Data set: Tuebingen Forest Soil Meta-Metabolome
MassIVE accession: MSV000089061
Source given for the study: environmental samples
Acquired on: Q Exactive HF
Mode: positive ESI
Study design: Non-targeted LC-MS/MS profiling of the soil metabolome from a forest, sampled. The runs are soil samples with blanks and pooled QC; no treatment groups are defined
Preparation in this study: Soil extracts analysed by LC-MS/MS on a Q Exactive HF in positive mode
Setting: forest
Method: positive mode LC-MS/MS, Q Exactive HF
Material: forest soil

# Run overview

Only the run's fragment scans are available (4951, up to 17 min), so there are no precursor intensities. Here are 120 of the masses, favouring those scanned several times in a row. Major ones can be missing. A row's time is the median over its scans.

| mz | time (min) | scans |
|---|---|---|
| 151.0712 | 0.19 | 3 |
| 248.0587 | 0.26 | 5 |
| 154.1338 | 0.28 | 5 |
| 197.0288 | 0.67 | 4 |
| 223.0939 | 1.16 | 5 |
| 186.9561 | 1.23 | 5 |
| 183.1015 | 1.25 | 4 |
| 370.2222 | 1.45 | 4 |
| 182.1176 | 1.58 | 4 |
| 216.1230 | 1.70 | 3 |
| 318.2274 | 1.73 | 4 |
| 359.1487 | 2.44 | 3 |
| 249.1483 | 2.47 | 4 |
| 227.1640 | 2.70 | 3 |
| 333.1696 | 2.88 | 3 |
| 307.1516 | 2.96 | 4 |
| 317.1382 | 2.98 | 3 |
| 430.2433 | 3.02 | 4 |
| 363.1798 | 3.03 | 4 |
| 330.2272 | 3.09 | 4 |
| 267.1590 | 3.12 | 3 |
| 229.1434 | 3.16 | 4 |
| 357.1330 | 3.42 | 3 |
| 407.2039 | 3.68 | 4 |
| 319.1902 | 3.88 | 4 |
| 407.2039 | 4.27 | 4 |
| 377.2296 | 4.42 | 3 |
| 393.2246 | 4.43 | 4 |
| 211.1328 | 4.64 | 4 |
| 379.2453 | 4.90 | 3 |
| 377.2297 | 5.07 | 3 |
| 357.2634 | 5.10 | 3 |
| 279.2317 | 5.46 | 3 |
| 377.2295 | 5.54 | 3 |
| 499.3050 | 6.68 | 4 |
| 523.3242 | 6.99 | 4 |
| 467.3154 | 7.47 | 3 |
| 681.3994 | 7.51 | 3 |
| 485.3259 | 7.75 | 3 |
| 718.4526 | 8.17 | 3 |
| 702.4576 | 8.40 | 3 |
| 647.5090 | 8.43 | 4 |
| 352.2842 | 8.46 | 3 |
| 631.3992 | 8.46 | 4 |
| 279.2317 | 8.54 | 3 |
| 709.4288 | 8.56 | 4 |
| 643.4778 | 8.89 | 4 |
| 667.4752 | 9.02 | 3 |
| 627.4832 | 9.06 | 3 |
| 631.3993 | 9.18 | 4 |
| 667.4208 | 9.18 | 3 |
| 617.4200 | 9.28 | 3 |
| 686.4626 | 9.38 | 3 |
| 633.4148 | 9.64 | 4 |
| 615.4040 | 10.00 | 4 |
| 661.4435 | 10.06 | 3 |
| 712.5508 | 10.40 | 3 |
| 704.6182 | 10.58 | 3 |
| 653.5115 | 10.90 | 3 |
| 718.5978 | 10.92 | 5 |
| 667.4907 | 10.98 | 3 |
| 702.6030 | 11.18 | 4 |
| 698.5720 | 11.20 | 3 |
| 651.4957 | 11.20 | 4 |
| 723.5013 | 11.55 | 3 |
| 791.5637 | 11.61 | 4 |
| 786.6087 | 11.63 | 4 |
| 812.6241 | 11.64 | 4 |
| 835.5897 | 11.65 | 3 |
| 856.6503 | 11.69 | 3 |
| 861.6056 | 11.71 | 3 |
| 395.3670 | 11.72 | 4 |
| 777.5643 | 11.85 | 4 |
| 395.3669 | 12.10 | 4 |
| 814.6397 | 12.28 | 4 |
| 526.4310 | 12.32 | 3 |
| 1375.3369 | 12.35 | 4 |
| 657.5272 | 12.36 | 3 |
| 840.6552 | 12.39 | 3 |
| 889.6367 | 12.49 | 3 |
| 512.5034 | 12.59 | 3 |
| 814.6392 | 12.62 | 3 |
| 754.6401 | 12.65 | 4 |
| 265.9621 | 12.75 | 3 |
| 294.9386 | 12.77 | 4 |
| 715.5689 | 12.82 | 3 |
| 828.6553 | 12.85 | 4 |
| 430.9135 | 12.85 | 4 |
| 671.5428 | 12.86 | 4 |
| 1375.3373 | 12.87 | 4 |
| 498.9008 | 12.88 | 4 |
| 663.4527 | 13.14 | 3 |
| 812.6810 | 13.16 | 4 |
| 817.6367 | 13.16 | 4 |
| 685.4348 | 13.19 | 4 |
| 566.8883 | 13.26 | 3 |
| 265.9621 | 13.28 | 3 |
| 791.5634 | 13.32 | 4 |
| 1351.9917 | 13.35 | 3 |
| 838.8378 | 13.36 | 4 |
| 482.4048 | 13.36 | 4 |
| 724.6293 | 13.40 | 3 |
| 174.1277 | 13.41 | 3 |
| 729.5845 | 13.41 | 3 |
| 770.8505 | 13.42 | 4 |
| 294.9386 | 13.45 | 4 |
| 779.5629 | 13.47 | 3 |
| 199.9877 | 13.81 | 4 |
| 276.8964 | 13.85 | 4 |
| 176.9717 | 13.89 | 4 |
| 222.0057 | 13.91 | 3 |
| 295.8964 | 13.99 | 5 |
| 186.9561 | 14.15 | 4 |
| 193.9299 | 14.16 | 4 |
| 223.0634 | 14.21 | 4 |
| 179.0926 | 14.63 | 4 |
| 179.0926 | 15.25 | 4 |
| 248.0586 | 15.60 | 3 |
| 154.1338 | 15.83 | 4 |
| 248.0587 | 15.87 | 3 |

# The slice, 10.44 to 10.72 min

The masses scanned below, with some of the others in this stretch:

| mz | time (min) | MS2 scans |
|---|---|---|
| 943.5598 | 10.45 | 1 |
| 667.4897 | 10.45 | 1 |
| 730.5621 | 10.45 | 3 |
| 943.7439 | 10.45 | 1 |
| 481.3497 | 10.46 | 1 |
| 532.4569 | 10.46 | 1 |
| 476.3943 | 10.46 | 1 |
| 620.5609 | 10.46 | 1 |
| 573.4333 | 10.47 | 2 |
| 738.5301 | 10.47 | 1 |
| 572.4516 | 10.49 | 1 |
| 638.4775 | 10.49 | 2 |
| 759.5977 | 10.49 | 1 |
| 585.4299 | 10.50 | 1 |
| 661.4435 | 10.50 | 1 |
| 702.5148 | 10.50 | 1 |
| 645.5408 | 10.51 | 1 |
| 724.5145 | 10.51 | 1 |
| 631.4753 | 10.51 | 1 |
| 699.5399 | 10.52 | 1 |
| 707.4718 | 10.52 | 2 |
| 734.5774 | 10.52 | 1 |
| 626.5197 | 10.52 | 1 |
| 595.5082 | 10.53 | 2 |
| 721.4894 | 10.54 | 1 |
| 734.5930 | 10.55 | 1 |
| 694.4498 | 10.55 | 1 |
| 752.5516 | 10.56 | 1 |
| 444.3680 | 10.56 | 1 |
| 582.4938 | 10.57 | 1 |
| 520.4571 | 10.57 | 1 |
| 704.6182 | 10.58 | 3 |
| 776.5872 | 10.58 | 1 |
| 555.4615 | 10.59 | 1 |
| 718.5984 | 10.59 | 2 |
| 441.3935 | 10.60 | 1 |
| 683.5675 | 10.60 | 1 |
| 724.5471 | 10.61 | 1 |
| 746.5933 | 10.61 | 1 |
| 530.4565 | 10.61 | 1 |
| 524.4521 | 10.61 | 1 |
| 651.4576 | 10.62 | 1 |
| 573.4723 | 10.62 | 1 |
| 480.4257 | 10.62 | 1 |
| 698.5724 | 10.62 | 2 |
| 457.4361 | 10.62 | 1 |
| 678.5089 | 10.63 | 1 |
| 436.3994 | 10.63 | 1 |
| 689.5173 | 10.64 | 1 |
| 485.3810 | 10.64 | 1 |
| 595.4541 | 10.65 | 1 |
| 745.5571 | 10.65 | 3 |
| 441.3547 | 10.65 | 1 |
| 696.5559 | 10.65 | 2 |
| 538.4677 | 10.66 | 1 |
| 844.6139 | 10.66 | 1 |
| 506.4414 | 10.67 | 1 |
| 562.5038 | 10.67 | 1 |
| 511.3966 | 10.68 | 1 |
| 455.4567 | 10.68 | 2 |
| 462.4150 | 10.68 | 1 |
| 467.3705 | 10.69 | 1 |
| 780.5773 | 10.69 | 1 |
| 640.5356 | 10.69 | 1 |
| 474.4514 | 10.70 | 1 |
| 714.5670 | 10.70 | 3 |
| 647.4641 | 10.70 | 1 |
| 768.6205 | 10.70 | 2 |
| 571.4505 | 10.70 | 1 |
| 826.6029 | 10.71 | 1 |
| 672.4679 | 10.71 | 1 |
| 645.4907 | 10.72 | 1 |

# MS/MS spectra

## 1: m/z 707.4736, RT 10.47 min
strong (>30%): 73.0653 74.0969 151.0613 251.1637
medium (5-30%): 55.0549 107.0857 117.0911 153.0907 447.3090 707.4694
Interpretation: By mass alone: 151.0613 C6H7N4O+, 117.0911 C6H13O2+, 107.0857 C8H11+, 74.0969 C4H12N+, 73.0653 C4H9O+.

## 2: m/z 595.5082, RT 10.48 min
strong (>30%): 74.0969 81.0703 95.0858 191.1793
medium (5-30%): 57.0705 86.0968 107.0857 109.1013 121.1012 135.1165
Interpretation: By mass alone: 109.1013 C8H13+, 107.0857 C8H11+, 95.0858 C7H11+, 86.0968 C5H12N+, 81.0703 C6H9+, 74.0969 C4H12N+. Possible markers: 86.0968 (leucine or isoleucine immonium).

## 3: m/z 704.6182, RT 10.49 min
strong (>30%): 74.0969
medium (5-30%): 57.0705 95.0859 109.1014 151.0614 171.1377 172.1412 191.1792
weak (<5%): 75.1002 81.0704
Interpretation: Formula candidates: C44H82NO5+ 0.71. If C44H82NO5+: fragments: 191.1792 C14H23+, 171.1377 C10H19O2+, 109.1014 C8H13+, 95.0859 C7H11+, 57.0705 C4H9+.

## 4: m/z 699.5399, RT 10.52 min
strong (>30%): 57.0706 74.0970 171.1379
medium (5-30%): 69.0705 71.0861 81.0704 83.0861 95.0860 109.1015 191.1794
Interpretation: By mass alone: 171.1379 C10H19O2+, 109.1015 C8H13+, 95.0860 C7H11+, 83.0861 C6H11+, 81.0704 C6H9+.

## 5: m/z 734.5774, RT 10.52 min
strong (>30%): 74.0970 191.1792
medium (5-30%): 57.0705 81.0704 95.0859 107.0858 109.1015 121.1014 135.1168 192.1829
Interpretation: Formula candidates: C40H80NO10+ 0.73. If C40H80NO10+: peaks explained: 191.1792 C14H23+, 109.1015 C8H13+, 107.0858 C8H11+, 95.0859 C7H11+, 81.0704 C6H9+, 74.0970 C4H12N+, 57.0705 C4H9+.

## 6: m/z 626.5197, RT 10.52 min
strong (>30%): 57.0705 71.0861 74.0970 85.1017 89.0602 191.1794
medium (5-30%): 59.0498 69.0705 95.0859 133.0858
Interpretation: The ion is C33H72NO9+. Estimated probability 0.98. Class: Organooxygen compounds.
Fragment ions:
- m/z 191.1794 C14H23+
- m/z 95.0859 C7H11+
- m/z 85.1017 C6H13+
- m/z 71.0861 C5H11+
- m/z 69.0705 C5H9+
- m/z 59.0498 C3H7O+
- m/z 57.0705 C4H9+

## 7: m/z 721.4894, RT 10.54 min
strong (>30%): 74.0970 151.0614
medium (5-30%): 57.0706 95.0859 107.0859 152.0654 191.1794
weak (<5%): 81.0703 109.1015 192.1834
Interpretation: By mass alone: 151.0614 C6H7N4O+, 107.0859 C8H11+, 95.0859 C7H11+.

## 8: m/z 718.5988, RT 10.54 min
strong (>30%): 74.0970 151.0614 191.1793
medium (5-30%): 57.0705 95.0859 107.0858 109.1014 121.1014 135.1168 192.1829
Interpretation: Best ion formula, uncertain: C44H80NO6+. Estimated probability 0.59.
Fragment ions:
- m/z 191.1793 C14H23+
- m/z 109.1014 C8H13+
- m/z 107.0858 C8H11+
- m/z 95.0859 C7H11+
- m/z 57.0705 C4H9+

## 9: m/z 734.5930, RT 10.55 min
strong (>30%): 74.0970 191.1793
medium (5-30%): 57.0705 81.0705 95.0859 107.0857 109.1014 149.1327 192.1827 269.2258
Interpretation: Formula candidates: C44H80NO7+ 0.80. The first would be C44H79NO7 as [M+H]+. If C44H80NO7+: fragment formulas: 269.2258 C20H29+, 191.1793 C14H23+, 149.1327 C11H17+, 109.1014 C8H13+, 107.0857 C8H11+, 95.0859 C7H11+, 81.0705 C6H9+, 74.0970 C4H12N+, 57.0705 C4H9+.

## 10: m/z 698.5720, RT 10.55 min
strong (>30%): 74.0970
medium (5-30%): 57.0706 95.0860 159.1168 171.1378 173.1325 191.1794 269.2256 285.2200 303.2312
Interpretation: By mass alone: 171.1378 C10H19O2+, 95.0860 C7H11+.

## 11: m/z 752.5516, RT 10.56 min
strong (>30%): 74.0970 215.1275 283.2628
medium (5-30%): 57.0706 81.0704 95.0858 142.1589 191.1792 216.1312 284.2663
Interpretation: By mass alone: 142.1589 C9H20N+, 95.0858 C7H11+, 81.0704 C6H9+, 74.0970 C4H12N+.

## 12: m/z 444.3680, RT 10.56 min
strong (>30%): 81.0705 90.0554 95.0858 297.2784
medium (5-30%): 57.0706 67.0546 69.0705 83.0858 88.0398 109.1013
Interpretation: Likely formula C25H49NO5 ([M+H]+, ion C25H50NO5+). Estimated probability 0.81.
Fragment ions:
- m/z 297.2784 C19H37O2+
- m/z 109.1013 C8H13+
- m/z 95.0858 C7H11+
- m/z 90.0554 C3H8NO2+
- m/z 88.0398 C3H6NO2+
- m/z 83.0858 C6H11+
- m/z 81.0705 C6H9+
- m/z 69.0705 C5H9+
- m/z 67.0546 C5H7+
- m/z 57.0706 C4H9+

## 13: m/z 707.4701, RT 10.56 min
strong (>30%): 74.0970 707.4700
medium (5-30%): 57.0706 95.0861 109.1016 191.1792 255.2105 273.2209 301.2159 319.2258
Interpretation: By mass alone: 109.1016 C8H13+, 95.0861 C7H11+.

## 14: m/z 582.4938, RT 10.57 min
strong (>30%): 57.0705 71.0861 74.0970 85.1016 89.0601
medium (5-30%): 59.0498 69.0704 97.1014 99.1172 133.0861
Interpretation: The ion is C31H68NO8+. Estimated probability 0.97. Class: Organooxygen compounds.
Fragment ions:
- m/z 99.1172 C7H15+
- m/z 97.1014 C7H13+
- m/z 85.1016 C6H13+
- m/z 71.0861 C5H11+
- m/z 69.0704 C5H9+
- m/z 59.0498 C3H7O+
- m/z 57.0705 C4H9+

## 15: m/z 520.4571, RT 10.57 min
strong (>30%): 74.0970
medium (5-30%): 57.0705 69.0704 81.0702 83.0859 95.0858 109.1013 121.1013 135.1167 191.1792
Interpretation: The ion is C29H62NO6+. Another ion of the same compound would help confirm this. Estimated probability 0.96.
Fragment ions:
- m/z 191.1792 C14H23+
- m/z 109.1013 C8H13+
- m/z 95.0858 C7H11+
- m/z 83.0859 C6H11+
- m/z 81.0702 C6H9+
- m/z 74.0970 C4H12N+
- m/z 69.0704 C5H9+
- m/z 57.0705 C4H9+

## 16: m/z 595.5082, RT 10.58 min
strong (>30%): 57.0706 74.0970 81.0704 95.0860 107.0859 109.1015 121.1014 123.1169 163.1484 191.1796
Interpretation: By mass alone: 163.1484 C12H19+, 109.1015 C8H13+, 107.0859 C8H11+, 95.0860 C7H11+, 81.0704 C6H9+.

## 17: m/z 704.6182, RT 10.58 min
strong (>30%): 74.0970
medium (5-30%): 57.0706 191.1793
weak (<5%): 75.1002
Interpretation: A weak lead: Cer 42:1;O4, C42H83NO5, [M+Na]+. Another ion of the same compound would help confirm this. Estimated probability 0.63.
Fragment ions:
- m/z 191.1793 C14H23+
- m/z 74.0970 C4H12N+
- m/z 57.0706 C4H9+

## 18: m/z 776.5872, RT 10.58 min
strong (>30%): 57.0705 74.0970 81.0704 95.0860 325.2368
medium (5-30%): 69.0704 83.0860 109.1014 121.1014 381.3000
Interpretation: By mass alone: 109.1014 C8H13+, 95.0860 C7H11+, 83.0860 C6H11+, 81.0704 C6H9+, 69.0704 C5H9+.

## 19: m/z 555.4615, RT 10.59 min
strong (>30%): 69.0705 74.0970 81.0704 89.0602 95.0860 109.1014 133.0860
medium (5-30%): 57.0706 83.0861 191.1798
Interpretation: By mass alone: 109.1014 C8H13+, 95.0860 C7H11+, 89.0602 C4H9O2+, 83.0861 C6H11+, 81.0704 C6H9+, 74.0970 C4H12N+. Possible markers: 89.0602 (polyethylene glycol unit).

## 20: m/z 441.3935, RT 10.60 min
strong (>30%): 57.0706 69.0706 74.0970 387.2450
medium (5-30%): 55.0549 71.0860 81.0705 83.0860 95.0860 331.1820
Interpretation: The ion is C27H53O4+. Estimated probability 0.94.
Fragment ions:
- m/z 95.0860 C7H11+
- m/z 83.0860 C6H11+
- m/z 81.0705 C6H9+
- m/z 71.0860 C5H11+
- m/z 69.0706 C5H9+
- m/z 57.0706 C4H9+
- m/z 55.0549 C4H7+

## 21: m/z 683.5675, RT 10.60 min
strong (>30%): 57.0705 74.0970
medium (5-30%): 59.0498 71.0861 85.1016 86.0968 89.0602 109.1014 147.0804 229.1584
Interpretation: By mass alone: 147.0804 C10H11O+, 109.1014 C8H13+, 89.0602 C4H9O2+, 86.0968 C5H12N+, 85.1016 C6H13+, 74.0970 C4H12N+, 71.0861 C5H11+. Possible markers: 89.0602 (polyethylene glycol unit).

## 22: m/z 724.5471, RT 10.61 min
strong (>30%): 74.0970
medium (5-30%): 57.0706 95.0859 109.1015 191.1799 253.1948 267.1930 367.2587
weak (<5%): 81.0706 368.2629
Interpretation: By mass alone: 109.1015 C8H13+, 95.0859 C7H11+.

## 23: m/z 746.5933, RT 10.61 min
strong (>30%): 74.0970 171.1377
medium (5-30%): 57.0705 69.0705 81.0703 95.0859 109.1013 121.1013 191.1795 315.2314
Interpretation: Formula candidates: C45H80NO7+ 0.53. The first would be C45H79NO7 as [M+H]+. If C45H80NO7+: fragment formulas: 315.2314 C21H31O2+, 191.1795 C14H23+, 171.1377 C10H19O2+, 109.1013 C8H13+, 95.0859 C7H11+, 81.0703 C6H9+, 74.0970 C4H12N+, 69.0705 C5H9+, 57.0705 C4H9+.

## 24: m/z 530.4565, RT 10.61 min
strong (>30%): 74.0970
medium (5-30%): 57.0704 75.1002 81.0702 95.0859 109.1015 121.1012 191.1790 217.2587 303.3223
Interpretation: The ion is C34H60NO3+. Estimated probability 0.99.
Fragment ions:
- m/z 191.1790 C14H23+
- m/z 109.1015 C8H13+
- m/z 95.0859 C7H11+
- m/z 81.0702 C6H9+
- m/z 57.0704 C4H9+

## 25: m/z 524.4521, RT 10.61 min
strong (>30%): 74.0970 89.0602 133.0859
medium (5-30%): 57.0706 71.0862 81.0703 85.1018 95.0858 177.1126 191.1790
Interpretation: The ion is C28H62NO7+. Estimated probability 0.99. Class: Organooxygen compounds.
Fragment ions:
- m/z 191.1790 C14H23+
- m/z 95.0858 C7H11+
- m/z 85.1018 C6H13+
- m/z 81.0703 C6H9+
- m/z 71.0862 C5H11+
- m/z 57.0706 C4H9+

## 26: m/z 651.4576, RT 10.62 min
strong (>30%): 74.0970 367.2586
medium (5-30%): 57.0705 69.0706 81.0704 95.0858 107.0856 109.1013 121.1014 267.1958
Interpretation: By mass alone: 109.1013 C8H13+, 107.0856 C8H11+, 95.0858 C7H11+, 81.0704 C6H9+, 74.0970 C4H12N+. Formula candidates: C36H63N2O8+ 0.23.

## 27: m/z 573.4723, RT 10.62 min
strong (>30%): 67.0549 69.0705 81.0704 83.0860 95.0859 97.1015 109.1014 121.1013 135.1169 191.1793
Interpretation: By mass alone: 109.1014 C8H13+, 97.1015 C7H13+, 95.0859 C7H11+, 83.0860 C6H11+, 81.0704 C6H9+.

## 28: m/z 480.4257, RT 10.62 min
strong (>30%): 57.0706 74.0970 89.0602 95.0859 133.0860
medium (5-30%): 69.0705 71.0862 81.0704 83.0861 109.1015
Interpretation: The ion is C26H58NO6+. Estimated probability 0.92. Class: Organooxygen compounds. This scan alone may not settle the call.
Fragment ions:
- m/z 109.1015 C8H13+
- m/z 95.0859 C7H11+
- m/z 83.0861 C6H11+
- m/z 81.0704 C6H9+
- m/z 71.0862 C5H11+
- m/z 69.0705 C5H9+
- m/z 57.0706 C4H9+

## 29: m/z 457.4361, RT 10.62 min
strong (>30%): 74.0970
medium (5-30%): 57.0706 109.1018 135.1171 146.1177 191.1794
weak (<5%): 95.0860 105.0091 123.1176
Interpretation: Best ion formula, uncertain: C27H57N2O3+. Estimated probability 0.71.
Fragment ions:
- m/z 191.1794 C14H23+
- m/z 146.1177 C7H16NO2+
- m/z 109.1018 C8H13+
- m/z 95.0860 C7H11+
- m/z 74.0970 C4H12N+
- m/z 57.0706 C4H9+

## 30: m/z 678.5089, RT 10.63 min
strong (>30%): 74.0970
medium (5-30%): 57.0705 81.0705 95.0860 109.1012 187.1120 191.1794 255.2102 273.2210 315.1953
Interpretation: By mass alone: 109.1012 C8H13+, 95.0860 C7H11+.

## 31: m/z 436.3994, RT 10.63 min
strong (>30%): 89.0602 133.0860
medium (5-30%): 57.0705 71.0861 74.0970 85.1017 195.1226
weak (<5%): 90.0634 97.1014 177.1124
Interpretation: Likely formula C24H50O5 ([M+NH4]+, ion C24H54NO5+). Estimated probability 0.92. Class: Organooxygen compounds.
Chance of each structure for C24H50O5 [M+NH4]+:
- 49% 2-[2-[2-(2-hexadecoxyethoxy)ethoxy]ethoxy]ethanol, CCCCCCCCCCCCCCCCOCCOCCOCCOCCO
- 51% something else
Fragment ions:
- m/z 195.1226 C8H19O5+
- m/z 97.1014 C7H13+
- m/z 85.1017 C6H13+
- m/z 71.0861 C5H11+
- m/z 57.0705 C4H9+

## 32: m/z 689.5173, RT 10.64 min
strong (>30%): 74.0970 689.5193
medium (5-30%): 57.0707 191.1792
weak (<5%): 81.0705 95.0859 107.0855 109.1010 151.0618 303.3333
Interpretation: By mass alone: 151.0618 C6H7N4O+, 109.1010 C8H13+, 107.0855 C8H11+, 95.0859 C7H11+.

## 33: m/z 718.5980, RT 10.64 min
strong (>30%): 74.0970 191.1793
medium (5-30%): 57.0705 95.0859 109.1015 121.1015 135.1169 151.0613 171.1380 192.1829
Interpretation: Best ion formula, uncertain: C44H80NO6+. Estimated probability 0.59.
Fragment ions:
- m/z 191.1793 C14H23+
- m/z 171.1380 C10H19O2+
- m/z 109.1015 C8H13+
- m/z 95.0859 C7H11+
- m/z 57.0705 C4H9+

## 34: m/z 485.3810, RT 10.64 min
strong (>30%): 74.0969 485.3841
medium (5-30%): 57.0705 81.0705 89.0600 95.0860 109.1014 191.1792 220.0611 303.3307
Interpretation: The ion is C26H54NaO6+. Another ion of the same compound would help confirm this.

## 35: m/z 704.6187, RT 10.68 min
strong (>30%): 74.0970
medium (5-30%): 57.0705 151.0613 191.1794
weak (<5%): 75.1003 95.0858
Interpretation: Formula candidates: C44H82NO5+ 0.71. If C44H82NO5+: assigned product ions: 191.1794 C14H23+, 57.0705 C4H9+.

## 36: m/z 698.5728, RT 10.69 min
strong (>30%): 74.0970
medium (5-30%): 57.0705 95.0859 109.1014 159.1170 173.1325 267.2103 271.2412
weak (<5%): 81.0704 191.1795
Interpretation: By mass alone: 109.1014 C8H13+, 95.0859 C7H11+, 74.0970 C4H12N+. Formula candidates: C44H76NO5+ 0.31.

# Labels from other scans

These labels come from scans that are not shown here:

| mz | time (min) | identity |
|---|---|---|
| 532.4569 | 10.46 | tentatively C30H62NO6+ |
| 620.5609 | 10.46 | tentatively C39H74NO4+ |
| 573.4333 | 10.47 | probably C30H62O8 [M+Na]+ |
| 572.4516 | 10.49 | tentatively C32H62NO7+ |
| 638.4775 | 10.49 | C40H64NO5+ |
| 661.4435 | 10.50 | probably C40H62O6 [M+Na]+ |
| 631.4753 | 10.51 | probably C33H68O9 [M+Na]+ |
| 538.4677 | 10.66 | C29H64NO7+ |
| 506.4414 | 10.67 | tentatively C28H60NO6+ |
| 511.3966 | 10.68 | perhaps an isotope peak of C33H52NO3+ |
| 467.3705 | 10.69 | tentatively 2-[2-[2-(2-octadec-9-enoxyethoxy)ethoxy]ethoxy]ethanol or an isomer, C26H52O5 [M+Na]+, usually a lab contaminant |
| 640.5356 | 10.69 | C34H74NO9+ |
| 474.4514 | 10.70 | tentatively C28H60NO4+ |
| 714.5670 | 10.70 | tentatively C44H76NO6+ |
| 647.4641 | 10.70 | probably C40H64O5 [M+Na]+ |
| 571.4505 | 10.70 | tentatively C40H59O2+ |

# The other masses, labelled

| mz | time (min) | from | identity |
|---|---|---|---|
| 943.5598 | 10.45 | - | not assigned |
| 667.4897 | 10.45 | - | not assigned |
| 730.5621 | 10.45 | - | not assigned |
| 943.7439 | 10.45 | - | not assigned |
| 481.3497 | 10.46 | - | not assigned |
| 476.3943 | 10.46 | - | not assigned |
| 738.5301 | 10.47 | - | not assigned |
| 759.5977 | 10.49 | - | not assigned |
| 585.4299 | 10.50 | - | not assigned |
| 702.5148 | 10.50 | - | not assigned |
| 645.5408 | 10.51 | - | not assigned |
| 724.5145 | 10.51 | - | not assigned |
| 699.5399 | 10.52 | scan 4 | not assigned |
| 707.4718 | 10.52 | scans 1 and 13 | not assigned |
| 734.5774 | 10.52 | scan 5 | not assigned |
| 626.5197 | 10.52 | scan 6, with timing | probably [M+NH4]+ of the molecule that gives 631.4753 (C33H68O9) |
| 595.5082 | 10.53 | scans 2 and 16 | not assigned |
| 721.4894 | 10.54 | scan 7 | not assigned |
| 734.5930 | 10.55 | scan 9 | not assigned |
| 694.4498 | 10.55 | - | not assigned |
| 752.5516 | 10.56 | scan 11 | not assigned |
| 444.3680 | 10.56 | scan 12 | probably C25H49NO5 [M+H]+ |
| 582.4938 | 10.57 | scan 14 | C31H68NO8+ |
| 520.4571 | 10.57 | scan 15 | probably C29H62NO6+ |
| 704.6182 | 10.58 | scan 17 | tentatively Cer 42:1;O4, C42H83NO5 [M+Na]+ |
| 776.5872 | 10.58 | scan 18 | not assigned |
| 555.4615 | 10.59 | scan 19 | not assigned |
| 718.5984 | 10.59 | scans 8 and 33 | tentatively C44H80NO6+ |
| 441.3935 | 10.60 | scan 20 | C27H53O4+ |
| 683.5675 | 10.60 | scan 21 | not assigned |
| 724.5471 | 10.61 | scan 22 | not assigned |
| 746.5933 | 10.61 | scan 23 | not assigned |
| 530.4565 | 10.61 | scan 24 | C34H60NO3+ |
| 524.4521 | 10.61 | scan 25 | C28H62NO7+ |
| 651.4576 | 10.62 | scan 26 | not assigned |
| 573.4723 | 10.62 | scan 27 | not assigned |
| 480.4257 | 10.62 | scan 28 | probably C26H58NO6+ |
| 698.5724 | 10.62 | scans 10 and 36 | not assigned |
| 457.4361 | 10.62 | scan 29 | tentatively C27H57N2O3+ |
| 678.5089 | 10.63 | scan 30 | not assigned |
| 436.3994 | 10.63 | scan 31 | probably C24H50O5 [M+NH4]+ |
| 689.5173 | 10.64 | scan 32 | not assigned |
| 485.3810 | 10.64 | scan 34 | probably C26H54NaO6+ |
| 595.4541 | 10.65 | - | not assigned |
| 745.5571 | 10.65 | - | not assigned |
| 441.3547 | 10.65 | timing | probably [M+Na]+ of the molecule that gives 436.3994 (C24H50O5) |
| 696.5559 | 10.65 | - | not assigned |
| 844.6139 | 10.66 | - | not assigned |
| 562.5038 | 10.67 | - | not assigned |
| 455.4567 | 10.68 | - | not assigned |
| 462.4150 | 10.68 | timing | probably [M+NH4]+ of the molecule that gives 467.3705 (C26H52O5), usually a lab contaminant |
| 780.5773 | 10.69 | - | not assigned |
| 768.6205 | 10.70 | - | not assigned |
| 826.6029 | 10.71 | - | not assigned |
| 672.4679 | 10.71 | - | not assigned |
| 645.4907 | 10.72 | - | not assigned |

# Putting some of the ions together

- At 10.51 min, 2 masses probably come from one molecule, C33H68O9: 631.4753 [M+Na]+ and 626.5197 [M+NH4]+.
- At 10.63 min, 2 masses probably come from one molecule, C24H50O5: 436.3994 [M+NH4]+ and 441.3547 [M+Na]+.
- At 10.69 min, 2 masses probably come from one molecule, tentatively 2-[2-[2-(2-octadec-9-enoxyethoxy)ethoxy]ethoxy]ethanol or an isomer (C26H52O5), usually a lab contaminant: 467.3705 [M+Na]+ and 462.4150 [M+NH4]+.